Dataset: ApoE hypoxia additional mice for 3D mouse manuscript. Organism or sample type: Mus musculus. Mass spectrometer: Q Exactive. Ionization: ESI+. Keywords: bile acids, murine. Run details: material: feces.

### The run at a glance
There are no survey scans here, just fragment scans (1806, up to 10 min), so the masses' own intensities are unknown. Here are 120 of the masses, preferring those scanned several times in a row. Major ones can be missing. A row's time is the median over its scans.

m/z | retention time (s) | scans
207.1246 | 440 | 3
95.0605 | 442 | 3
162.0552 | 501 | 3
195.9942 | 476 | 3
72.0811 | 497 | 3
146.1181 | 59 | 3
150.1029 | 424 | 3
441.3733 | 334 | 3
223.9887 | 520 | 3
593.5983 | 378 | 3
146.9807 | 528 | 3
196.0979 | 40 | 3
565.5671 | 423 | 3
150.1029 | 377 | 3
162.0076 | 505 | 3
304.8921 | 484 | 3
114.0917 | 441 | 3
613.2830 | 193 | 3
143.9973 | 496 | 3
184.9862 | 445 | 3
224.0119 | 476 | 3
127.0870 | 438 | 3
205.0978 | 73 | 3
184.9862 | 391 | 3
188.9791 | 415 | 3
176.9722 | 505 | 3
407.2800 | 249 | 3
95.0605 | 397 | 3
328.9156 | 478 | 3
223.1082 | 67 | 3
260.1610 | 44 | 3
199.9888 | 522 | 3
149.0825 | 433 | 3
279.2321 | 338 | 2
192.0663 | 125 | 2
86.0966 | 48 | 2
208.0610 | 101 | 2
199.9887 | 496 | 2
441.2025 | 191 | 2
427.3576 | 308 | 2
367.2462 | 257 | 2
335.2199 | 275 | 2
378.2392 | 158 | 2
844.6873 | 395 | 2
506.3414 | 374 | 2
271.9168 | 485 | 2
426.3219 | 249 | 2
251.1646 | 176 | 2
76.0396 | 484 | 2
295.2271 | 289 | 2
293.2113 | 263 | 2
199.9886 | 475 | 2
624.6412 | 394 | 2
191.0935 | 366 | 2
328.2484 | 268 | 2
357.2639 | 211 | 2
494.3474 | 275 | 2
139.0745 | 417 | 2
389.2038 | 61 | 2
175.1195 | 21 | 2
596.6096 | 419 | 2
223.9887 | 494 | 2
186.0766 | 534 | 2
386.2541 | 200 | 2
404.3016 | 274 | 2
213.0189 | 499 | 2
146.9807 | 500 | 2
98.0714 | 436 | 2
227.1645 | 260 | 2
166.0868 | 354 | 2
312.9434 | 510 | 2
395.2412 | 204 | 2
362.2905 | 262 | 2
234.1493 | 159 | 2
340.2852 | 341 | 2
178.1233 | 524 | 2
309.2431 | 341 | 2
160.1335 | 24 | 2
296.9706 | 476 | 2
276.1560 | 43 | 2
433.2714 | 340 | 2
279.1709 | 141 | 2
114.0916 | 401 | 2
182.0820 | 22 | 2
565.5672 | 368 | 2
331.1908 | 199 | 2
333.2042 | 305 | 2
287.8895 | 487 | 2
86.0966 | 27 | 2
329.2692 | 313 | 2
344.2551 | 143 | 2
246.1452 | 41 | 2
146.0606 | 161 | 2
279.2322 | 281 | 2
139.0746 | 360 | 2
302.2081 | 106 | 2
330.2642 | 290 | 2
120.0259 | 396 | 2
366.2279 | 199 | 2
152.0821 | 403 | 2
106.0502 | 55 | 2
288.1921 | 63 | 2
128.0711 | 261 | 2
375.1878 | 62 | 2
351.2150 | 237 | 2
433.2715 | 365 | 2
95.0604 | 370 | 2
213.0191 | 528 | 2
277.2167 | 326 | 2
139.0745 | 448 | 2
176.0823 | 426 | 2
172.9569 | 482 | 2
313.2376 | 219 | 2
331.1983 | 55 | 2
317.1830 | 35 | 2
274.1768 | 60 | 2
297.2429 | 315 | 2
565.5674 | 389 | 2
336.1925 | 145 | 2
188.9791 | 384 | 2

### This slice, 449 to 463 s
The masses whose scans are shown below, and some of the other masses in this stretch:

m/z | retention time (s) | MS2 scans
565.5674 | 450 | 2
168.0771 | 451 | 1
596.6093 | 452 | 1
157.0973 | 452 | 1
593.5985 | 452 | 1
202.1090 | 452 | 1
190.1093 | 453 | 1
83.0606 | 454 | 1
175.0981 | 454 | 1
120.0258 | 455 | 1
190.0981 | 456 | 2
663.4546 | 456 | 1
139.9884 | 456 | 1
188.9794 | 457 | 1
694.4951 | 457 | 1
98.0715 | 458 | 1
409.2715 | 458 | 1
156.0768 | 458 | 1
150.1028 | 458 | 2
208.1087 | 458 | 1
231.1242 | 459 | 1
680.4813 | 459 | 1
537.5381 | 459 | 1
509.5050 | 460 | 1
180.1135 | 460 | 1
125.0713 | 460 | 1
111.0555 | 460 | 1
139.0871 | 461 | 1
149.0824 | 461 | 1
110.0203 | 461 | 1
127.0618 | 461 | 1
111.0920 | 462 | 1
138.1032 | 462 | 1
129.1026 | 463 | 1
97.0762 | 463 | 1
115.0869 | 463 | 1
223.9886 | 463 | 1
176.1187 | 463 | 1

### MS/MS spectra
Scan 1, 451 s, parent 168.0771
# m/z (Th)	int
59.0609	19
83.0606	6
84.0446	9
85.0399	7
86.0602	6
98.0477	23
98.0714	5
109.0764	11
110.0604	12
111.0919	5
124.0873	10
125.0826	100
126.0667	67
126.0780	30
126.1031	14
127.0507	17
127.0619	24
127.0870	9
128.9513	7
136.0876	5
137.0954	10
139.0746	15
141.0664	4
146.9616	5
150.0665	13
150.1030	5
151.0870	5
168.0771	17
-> Ion C7H10N3O2+, likely [M+H]+ of C7H9N3O2; structure open.
Peak assignments: 168.0771: precursor; 150.0665: C7H8N3O+ loss of H2O; 141.0664: C6H9N2O2+ loss of HCN; 139.0746: C6H9N3O+•; 127.0507: C5H7N2O2+ loss of C2H3N; 126.0667: C5H8N3O+ loss of C2H2O; 124.0873: C6H10N3+ loss of CO2; 110.0604: C6H8NO+ loss of CH2N2O; 109.0764: C6H9N2+ loss of CHNO2; 98.0714: C4H8N3+ loss of C3H2O2; 86.0602: C4H8NO+ loss of C3H2N2O; 85.0399: C3H5N2O+ loss of C4H5NO; 84.0446: C4H6NO+ loss of C3H4N2O; 83.0606: C4H7N2+ loss of C3H3NO2; 59.0609: C2H7N2+

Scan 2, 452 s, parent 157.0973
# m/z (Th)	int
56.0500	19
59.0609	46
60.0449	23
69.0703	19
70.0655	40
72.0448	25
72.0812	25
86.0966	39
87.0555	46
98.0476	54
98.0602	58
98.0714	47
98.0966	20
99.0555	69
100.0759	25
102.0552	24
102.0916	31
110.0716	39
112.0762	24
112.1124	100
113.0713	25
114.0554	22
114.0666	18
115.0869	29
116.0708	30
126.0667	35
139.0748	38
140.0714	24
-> Ion C7H13N2O2+, likely [M+H]+ of C7H12N2O2; structure open.
Peak assignments: 140.0714: C7H10NO2+ loss of NH3; 116.0708: C5H10NO2+ loss of C2H3N; 115.0869: C5H11N2O+ loss of C2H2O; 114.0554: C5H8NO2+ loss of C2H5N; 113.0713: C5H9N2O+ loss of C2H4O; 112.0762: C6H10NO+ loss of CH3NO; 102.0916: C5H12NO+ loss of C2HNO; 102.0552: C4H8NO2+ loss of C3H5N; 100.0759: C5H10NO+ loss of C2H3NO; 99.0555: C4H7N2O+ loss of C3H6O; 98.0966: C6H12N+ loss of CHNO2; 98.0602: C5H8NO+ loss of C2H5NO; 87.0555: C3H7N2O+ loss of C4H6O; 86.0966: C5H12N+ loss of C2HNO2; 72.0812: C4H10N+ loss of C3H3NO2; 72.0448: C3H6NO+ loss of C4H7NO; 70.0655: C4H8N+ loss of C3H5NO2; 69.0703: C5H9+ loss of C2H4N2O2; 60.0449: C2H6NO+ loss of C5H7NO; 59.0609: C2H7N2+ loss of C5H6O2; 56.0500: C3H6N+

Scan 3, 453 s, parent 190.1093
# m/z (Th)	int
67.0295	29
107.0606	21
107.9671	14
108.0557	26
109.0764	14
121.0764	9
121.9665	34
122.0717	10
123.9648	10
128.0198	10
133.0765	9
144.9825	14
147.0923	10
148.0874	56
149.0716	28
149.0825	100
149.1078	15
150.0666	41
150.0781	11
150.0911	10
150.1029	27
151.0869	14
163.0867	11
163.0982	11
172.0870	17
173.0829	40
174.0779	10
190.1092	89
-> Tentative composition C9H12N5+.
Peak assignments: 190.1092: precursor; 174.0779: C8H8N5+ loss of CH4; 173.0829: C9H9N4+ loss of NH3; 163.0982: C8H11N4+ loss of HCN; 163.0867: C7H9N5+•; 150.1029: C8H12N3+ loss of CN2; 150.0911: C7H10N4+•; 150.0781: C6H8N5+ loss of C3H4; 149.0825: C7H9N4+ loss of C2H3N; 148.0874: C8H10N3+ loss of CH2N2; 133.0765: C8H9N2+ loss of CH3N3; 122.0717: C6H8N3+ loss of C3H4N2; 121.0764: C7H9N2+ loss of C2H3N3; 109.0764: C6H9N2+ loss of C3H3N3; 108.0557: C5H6N3+ loss of C4H6N2; 107.0606: C6H7N2+ loss of C3H5N3; 67.0295: C3H3N2+

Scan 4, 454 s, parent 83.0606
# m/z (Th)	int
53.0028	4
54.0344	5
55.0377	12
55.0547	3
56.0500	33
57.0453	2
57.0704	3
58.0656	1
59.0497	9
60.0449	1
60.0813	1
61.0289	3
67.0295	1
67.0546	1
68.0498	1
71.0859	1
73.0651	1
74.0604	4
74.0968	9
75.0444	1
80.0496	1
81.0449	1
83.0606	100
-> Ion C4H7N2+, likely [M+H]+ of C4H6N2; structure open.

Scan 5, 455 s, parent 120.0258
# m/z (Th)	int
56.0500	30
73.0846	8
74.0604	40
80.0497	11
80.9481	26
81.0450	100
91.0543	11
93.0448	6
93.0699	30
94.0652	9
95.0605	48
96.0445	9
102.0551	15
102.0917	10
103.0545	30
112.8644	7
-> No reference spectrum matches. Formula: undetermined.

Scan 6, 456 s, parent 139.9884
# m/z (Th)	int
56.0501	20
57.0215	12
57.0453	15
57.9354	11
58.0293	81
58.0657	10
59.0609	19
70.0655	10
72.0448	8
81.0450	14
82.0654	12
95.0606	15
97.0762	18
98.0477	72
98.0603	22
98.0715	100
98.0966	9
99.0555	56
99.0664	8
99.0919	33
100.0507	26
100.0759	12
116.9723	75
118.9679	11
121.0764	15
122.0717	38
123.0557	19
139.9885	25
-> Reads as inorganic or metal-containing ion. A better scan would help confirm this.

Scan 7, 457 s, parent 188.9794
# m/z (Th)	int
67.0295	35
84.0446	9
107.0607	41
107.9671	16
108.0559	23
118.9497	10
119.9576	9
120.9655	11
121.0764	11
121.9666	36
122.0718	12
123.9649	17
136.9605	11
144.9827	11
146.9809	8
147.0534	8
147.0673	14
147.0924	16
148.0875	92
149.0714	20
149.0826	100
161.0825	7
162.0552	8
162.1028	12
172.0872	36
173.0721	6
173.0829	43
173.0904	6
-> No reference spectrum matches. Formula: undetermined.

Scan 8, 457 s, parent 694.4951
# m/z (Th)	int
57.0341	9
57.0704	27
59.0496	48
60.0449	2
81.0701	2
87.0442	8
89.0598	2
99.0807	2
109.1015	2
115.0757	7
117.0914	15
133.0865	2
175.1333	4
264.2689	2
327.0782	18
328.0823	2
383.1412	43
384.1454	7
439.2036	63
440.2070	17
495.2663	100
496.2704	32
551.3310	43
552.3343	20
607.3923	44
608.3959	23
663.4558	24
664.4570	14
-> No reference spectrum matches. Formula: undetermined. Losses from the precursor: CH5N to 663.4558. Low-mass fragments fit 117.0914 C6H13O2+, 115.0757 C6H11O2+, 87.0442 C4H7O2+, 59.0496 C3H7O+, 57.0704 C4H9+, 57.0341 C3H5O+.

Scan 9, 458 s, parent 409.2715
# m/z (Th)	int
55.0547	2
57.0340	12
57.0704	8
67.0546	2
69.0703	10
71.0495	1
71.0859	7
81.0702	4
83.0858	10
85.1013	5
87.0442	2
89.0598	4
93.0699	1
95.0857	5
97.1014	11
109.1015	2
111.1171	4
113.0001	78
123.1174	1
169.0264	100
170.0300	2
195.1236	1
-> Ion C20H42O6P+, likely [M+H]+ of C20H41O6P; structure open.
Structure candidates for C20H41O6P [M+H]+, most likely first: 0.19 CCCCCCCCCCCCCCCC1OCC(COP(=O)(O)OC)O1 (in silico); 0.81 other
Peak assignments: 169.0264: C4H10O5P+; 113.0001: CH6O4P+; 111.1171: C8H15+; 97.1014: C7H13+; 95.0857: C7H11+; 85.1013: C6H13+; 83.0858: C6H11+; 81.0702: C6H9+; 71.0859: C5H11+; 69.0703: C5H9+; 57.0704: C4H9+; 57.0340: C3H5O+

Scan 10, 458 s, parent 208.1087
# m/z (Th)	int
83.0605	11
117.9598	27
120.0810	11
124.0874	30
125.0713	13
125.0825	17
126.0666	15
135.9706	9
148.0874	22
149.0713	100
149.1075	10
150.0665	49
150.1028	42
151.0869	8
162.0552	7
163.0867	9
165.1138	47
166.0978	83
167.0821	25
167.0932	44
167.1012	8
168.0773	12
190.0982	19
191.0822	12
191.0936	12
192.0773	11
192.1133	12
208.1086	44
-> Ion C10H14N3O2+, likely [M+H]+ of C10H13N3O2; structure open. A better scan would help confirm this.
Peak assignments: 208.1086: precursor; 192.0773: C9H10N3O2+ loss of CH4; 191.0822: C10H11N2O2+ loss of NH3; 190.0982: C10H12N3O+ loss of H2O; 168.0773: C7H10N3O2+ loss of C3H4; 167.0821: C8H11N2O2+ loss of C2H3N; 166.0978: C8H12N3O+ loss of C2H2O; 163.0867: C9H11N2O+ loss of CH3NO; 162.0552: C9H8NO2+ loss of CH6N2; 151.0869: C8H11N2O+ loss of C2H3NO; 150.1028: C8H12N3+ loss of C2H2O2; 150.0665: C7H8N3O+ loss of C3H6O; 149.1075: C9H13N2+ loss of CHNO2; 149.0713: C8H9N2O+ loss of C2H5NO; 148.0874: C8H10N3+ loss of C2H4O2; 126.0666: C5H8N3O+ loss of C5H6O; 125.0713: C6H9N2O+ loss of C4H5NO; 124.0874: C6H10N3+ loss of C4H4O2; 120.0810: C8H10N+ loss of C2H4N2O2; 83.0605: C4H7N2+

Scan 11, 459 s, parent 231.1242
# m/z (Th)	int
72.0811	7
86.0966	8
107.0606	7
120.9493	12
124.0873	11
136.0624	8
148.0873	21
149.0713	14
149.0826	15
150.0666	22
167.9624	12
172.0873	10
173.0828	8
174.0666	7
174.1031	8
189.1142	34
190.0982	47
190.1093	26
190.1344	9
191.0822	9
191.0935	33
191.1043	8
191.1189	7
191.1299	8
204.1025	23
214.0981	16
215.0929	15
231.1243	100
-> Tentative composition C12H15N4O+. The call may need more than this one scan.
Peak assignments: 231.1243: precursor; 215.0929: C11H11N4O+ loss of CH4; 214.0981: C12H12N3O+ loss of NH3; 191.1189: C11H15N2O+ loss of CN2; 191.0935: C9H11N4O+ loss of C3H4; 190.0982: C10H12N3O+ loss of C2H3N; 189.1142: C10H13N4+ loss of C2H2O; 174.1031: C10H12N3+ loss of C2H3NO; 174.0666: C9H8N3O+ loss of C3H7N; 173.0828: C9H9N4+ loss of C3H6O; 172.0873: C10H10N3+ loss of C2H5NO; 150.0666: C7H8N3O+ loss of C5H7N; 149.0826: C7H9N4+ loss of C5H6O; 149.0713: C8H9N2O+ loss of C4H6N2; 148.0873: C8H10N3+ loss of C4H5NO; 124.0873: C6H10N3+; 107.0606: C6H7N2+; 72.0811: C4H10N+

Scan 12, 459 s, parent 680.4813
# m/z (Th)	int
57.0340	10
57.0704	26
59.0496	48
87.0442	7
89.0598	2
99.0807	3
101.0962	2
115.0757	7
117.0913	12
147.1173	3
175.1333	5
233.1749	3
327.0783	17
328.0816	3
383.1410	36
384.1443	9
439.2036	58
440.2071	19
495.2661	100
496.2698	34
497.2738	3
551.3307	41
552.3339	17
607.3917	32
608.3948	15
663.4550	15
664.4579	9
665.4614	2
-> [M+NH4]+ of C42H63O4P, probably Tris(2,4-di-tert-butylphenyl)phosphate, CC(C)(C)c1ccc(OP(=O)(Oc2ccc(C(C)(C)C)cc2C(C)(C)C)Oc2ccc(C(C)(C)C)cc2C(C)(C)C)c(C(C)(C)C)c1. Likely class: Organic phosphoric acids and derivatives.
Structure candidates for C42H63O4P [M+NH4]+, most likely first: 0.74 Tris(2,4-di-tert-butylphenyl)phosphate, CC(C)(C)c1ccc(OP(=O)(Oc2ccc(C(C)(C)C)cc2C(C)(C)C)Oc2ccc(C(C)(C)C)cc2C(C)(C)C)c(C(C)(C)C)c1; 0.26 other
Peak assignments: 663.4550: C42H64O4P+ loss of NH3; 607.3917: C38H56O4P+ loss of C4H11N; 551.3307: C34H48O4P+; 495.2661: C30H40O4P+; 439.2036: C26H32O4P+; 383.1410: C22H24O4P+; 327.0783: C18H16O4P+; 59.0496: C3H7O+; 57.0704: C4H9+ (piece *C(C)(C)C); 57.0340: C3H5O+

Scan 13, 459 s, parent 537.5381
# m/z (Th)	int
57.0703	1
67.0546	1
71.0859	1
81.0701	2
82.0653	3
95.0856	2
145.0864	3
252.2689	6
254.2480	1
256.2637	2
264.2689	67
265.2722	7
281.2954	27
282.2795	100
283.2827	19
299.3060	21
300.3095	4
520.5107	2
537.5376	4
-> Tentative composition C34H69N2O2+.
Structure candidates for C34H68N2O2 [M+H]+, most likely first: 0.17 N-[2-(hexadecanoylamino)ethyl]hexadecanamide, CCCCCCCCCCCCCCCC(=O)NCCNC(=O)CCCCCCCCCCCCCCC; 0.04 N-(2-aminoethyl)-N-hexadecanoylhexadecanamide, CCCCCCCCCCCCCCCC(=O)N(CCN)C(=O)CCCCCCCCCCCCCCC; 0.79 other
Peak assignments: 537.5376: precursor; 299.3060: C18H39N2O+; 282.2795: C18H36NO+; 281.2954: C18H37N2+; 264.2689: C18H34N+; 252.2689: C17H34N+

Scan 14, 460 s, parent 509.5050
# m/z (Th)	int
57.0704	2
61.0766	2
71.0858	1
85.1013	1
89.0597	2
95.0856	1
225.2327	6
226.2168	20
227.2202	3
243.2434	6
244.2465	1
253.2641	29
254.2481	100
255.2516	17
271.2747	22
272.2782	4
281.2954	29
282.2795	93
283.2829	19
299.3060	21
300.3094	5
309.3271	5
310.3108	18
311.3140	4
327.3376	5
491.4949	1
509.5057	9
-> Likely N-[2-(tetradecanoylamino)ethyl]hexadecanamide, CCCCCCCCCCCCCCCC(=O)NCCNC(=O)CCCCCCCCCCCCC or a close isomer (C32H64N2O2, [M+H]+).
Peak assignments: 509.5057: precursor; 327.3376: C20H43N2O+; 310.3108: C20H40NO+; 309.3271: C20H41N2+; 299.3060: C18H39N2O+; 282.2795: C18H36NO+; 281.2954: C18H37N2+; 271.2747: C16H35N2O+; 254.2481: C16H32NO+; 253.2641: C16H33N2+; 243.2434: C14H31N2O+; 226.2168: C14H28NO+; 225.2327: C14H29N2+

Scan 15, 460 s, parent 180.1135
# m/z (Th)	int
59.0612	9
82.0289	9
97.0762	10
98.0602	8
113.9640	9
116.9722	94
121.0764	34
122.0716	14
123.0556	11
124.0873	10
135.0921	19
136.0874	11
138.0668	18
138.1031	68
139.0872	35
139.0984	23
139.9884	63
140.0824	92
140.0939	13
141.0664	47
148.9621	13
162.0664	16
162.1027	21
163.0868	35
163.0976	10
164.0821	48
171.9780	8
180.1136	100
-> Ion formula C9H14N3O+; adduct and structure open. A better scan would help confirm this.
Peak assignments: 180.1136: precursor; 164.0821: C8H10N3O+ loss of CH4; 163.0868: C9H11N2O+ loss of NH3; 162.1027: C9H12N3+ loss of H2O; 140.0824: C6H10N3O+ loss of C3H4; 139.0872: C7H11N2O+ loss of C2H3N; 138.1031: C7H12N3+ loss of C2H2O; 138.0668: C6H8N3O+ loss of C3H6; 136.0874: C7H10N3+ loss of C2H4O; 135.0921: C8H11N2+ loss of CH3NO; 124.0873: C6H10N3+ loss of C3H4O; 123.0556: C6H7N2O+ loss of C3H7N; 122.0716: C6H8N3+ loss of C3H6O; 121.0764: C7H9N2+ loss of C2H5NO; 98.0602: C5H8NO+ loss of C4H6N2; 97.0762: C5H9N2+ loss of C4H5NO; 82.0289: C4H4NO+ loss of C5H10N2; 59.0612: C2H7N2+

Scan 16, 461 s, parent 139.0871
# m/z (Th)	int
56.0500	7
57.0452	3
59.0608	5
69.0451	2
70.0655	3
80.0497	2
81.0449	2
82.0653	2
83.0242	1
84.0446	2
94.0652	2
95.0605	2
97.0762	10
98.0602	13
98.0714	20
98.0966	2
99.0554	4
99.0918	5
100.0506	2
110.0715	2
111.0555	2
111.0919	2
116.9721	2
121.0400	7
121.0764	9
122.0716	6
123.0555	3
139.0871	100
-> Tentative composition C7H11N2O+.
Peak assignments: 139.0871: precursor; 123.0555: C6H7N2O+ loss of CH4; 121.0764: C7H9N2+ loss of H2O; 111.0919: C6H11N2+ loss of CO; 111.0555: C5H7N2O+ loss of C2H4; 99.0554: C4H7N2O+ loss of C3H4; 98.0602: C5H8NO+ loss of C2H3N; 97.0762: C5H9N2+ loss of C2H2O; 95.0605: C5H7N2+ loss of C2H4O; 94.0652: C6H8N+ loss of CH3NO; 84.0446: C4H6NO+ loss of C3H5N; 83.0242: C3H3N2O+ loss of C4H8; 82.0653: C5H8N+ loss of C2H3NO; 81.0449: C4H5N2+ loss of C3H6O; 80.0497: C5H6N+ loss of C2H5NO; 70.0655: C4H8N+ loss of C3H3NO; 69.0451: C3H5N2+ loss of C4H6O; 59.0608: C2H7N2+ loss of C5H4O; 57.0452: C2H5N2+ loss of C5H6O; 56.0500: C3H6N+ loss of C4H5NO

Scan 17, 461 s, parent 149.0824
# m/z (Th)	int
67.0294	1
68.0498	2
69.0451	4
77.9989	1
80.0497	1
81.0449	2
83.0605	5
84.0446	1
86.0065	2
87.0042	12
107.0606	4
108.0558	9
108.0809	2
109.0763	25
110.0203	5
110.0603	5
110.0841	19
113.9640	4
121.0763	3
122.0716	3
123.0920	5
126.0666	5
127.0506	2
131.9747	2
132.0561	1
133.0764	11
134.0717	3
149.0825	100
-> Tentative composition C7H9N4+.

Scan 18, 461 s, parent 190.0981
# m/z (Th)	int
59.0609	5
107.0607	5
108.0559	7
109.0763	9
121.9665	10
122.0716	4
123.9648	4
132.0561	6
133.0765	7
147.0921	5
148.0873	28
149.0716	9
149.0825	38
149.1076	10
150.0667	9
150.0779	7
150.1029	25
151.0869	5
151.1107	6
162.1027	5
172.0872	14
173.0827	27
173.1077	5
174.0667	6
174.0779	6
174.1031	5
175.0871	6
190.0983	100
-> Elutes with scan 10, and the two masses fit one molecule, C10H13N3O2, as [M+H]+ there and [M+H-H2O]+ here. That would make the ion C10H12N3O+.
Peak assignments: 190.0983: precursor; 174.0667: C9H8N3O+ loss of CH4; 172.0872: C10H10N3+ loss of H2O; 162.1027: C9H12N3+ loss of CO; 151.0869: C8H11N2O+ loss of C2HN; 150.0667: C7H8N3O+ loss of C3H4; 149.0716: C8H9N2O+ loss of C2H3N; 148.0873: C8H10N3+ loss of C2H2O; 147.0921: C9H11N2+ loss of HNCO; 133.0765: C8H9N2+ loss of C2H3NO; 132.0561: C7H6N3+ loss of C3H6O; 122.0716: C6H8N3+ loss of C4H4O; 109.0763: C6H9N2+ loss of C4H3NO; 108.0559: C5H6N3+ loss of C5H6O; 107.0607: C6H7N2+ loss of C4H5NO; 59.0609: C2H7N2+

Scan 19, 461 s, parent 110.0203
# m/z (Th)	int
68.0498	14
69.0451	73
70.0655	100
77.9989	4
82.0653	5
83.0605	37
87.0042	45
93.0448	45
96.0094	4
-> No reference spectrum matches. Formula: undetermined.

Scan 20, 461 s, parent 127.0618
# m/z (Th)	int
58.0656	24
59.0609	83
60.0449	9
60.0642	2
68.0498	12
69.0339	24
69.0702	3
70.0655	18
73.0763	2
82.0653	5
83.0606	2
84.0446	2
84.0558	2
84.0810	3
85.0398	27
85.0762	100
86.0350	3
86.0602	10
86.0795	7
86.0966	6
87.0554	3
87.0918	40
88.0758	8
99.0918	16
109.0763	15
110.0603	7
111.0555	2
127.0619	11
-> Ion C4H7N4O+, likely [M+H]+ of C4H6N4O; structure open.

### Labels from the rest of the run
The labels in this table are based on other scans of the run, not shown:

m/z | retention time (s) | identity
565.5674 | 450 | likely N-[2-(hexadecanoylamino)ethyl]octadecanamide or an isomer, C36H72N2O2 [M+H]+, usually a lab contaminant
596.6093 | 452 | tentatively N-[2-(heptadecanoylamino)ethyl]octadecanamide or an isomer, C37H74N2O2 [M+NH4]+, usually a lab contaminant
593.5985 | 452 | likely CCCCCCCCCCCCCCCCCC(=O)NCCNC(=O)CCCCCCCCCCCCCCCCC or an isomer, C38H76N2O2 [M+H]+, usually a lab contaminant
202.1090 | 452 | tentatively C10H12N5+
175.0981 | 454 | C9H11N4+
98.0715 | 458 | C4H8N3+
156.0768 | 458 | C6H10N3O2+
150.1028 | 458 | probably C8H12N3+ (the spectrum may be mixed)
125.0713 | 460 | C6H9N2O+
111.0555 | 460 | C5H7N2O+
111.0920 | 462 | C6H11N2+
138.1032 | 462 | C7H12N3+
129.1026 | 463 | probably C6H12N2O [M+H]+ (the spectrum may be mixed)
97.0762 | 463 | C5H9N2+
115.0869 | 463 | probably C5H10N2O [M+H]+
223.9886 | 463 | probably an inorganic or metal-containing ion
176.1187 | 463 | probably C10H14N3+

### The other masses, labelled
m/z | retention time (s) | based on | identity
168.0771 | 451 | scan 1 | probably C7H9N3O2 [M+H]+
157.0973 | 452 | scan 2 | probably C7H12N2O2 [M+H]+
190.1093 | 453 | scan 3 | tentatively C9H12N5+
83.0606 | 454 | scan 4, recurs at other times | probably C4H6N2 [M+H]+ (perhaps background, or a peak's tail)
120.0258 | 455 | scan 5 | not assigned
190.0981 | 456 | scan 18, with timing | probably [M+H-H2O]+ of the molecule that gives 208.1087 (C10H13N3O2)
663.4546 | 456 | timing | probably [M+H]+ of the molecule that gives 680.4813 (likely Tris(2,4-di-tert-butylphenyl)phosphate), usually a lab contaminant
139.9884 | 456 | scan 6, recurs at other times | probably an inorganic or metal-containing ion (perhaps background, or a peak's tail)
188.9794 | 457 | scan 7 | not assigned
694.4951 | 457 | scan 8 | not assigned
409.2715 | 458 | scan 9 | probably C20H41O6P [M+H]+
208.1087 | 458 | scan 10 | probably C10H13N3O2 [M+H]+
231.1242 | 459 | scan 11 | tentatively C12H15N4O+
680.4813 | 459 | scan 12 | likely Tris(2,4-di-tert-butylphenyl)phosphate, C42H63O4P [M+NH4]+, usually a lab contaminant
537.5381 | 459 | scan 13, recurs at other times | tentatively C34H69N2O2+ (perhaps background, or a peak's tail)
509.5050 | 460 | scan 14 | likely N-[2-(tetradecanoylamino)ethyl]hexadecanamide or an isomer, C32H64N2O2 [M+H]+, usually a lab contaminant
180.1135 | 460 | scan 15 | probably C9H14N3O+
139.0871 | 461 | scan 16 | tentatively C7H11N2O+
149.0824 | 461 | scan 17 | tentatively C7H9N4+
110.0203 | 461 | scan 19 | not assigned
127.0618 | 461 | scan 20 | probably C4H6N4O [M+H]+

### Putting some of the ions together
- At 458 s, 2 masses probably come from one molecule, C10H13N3O2: 208.1087 [M+H]+ and 190.0981 [M+H-H2O]+.
- At 459 s, 2 masses probably come from one molecule, likely Tris(2,4-di-tert-butylphenyl)phosphate (C42H63O4P), usually a lab contaminant: 680.4813 [M+NH4]+ and 663.4546 [M+H]+.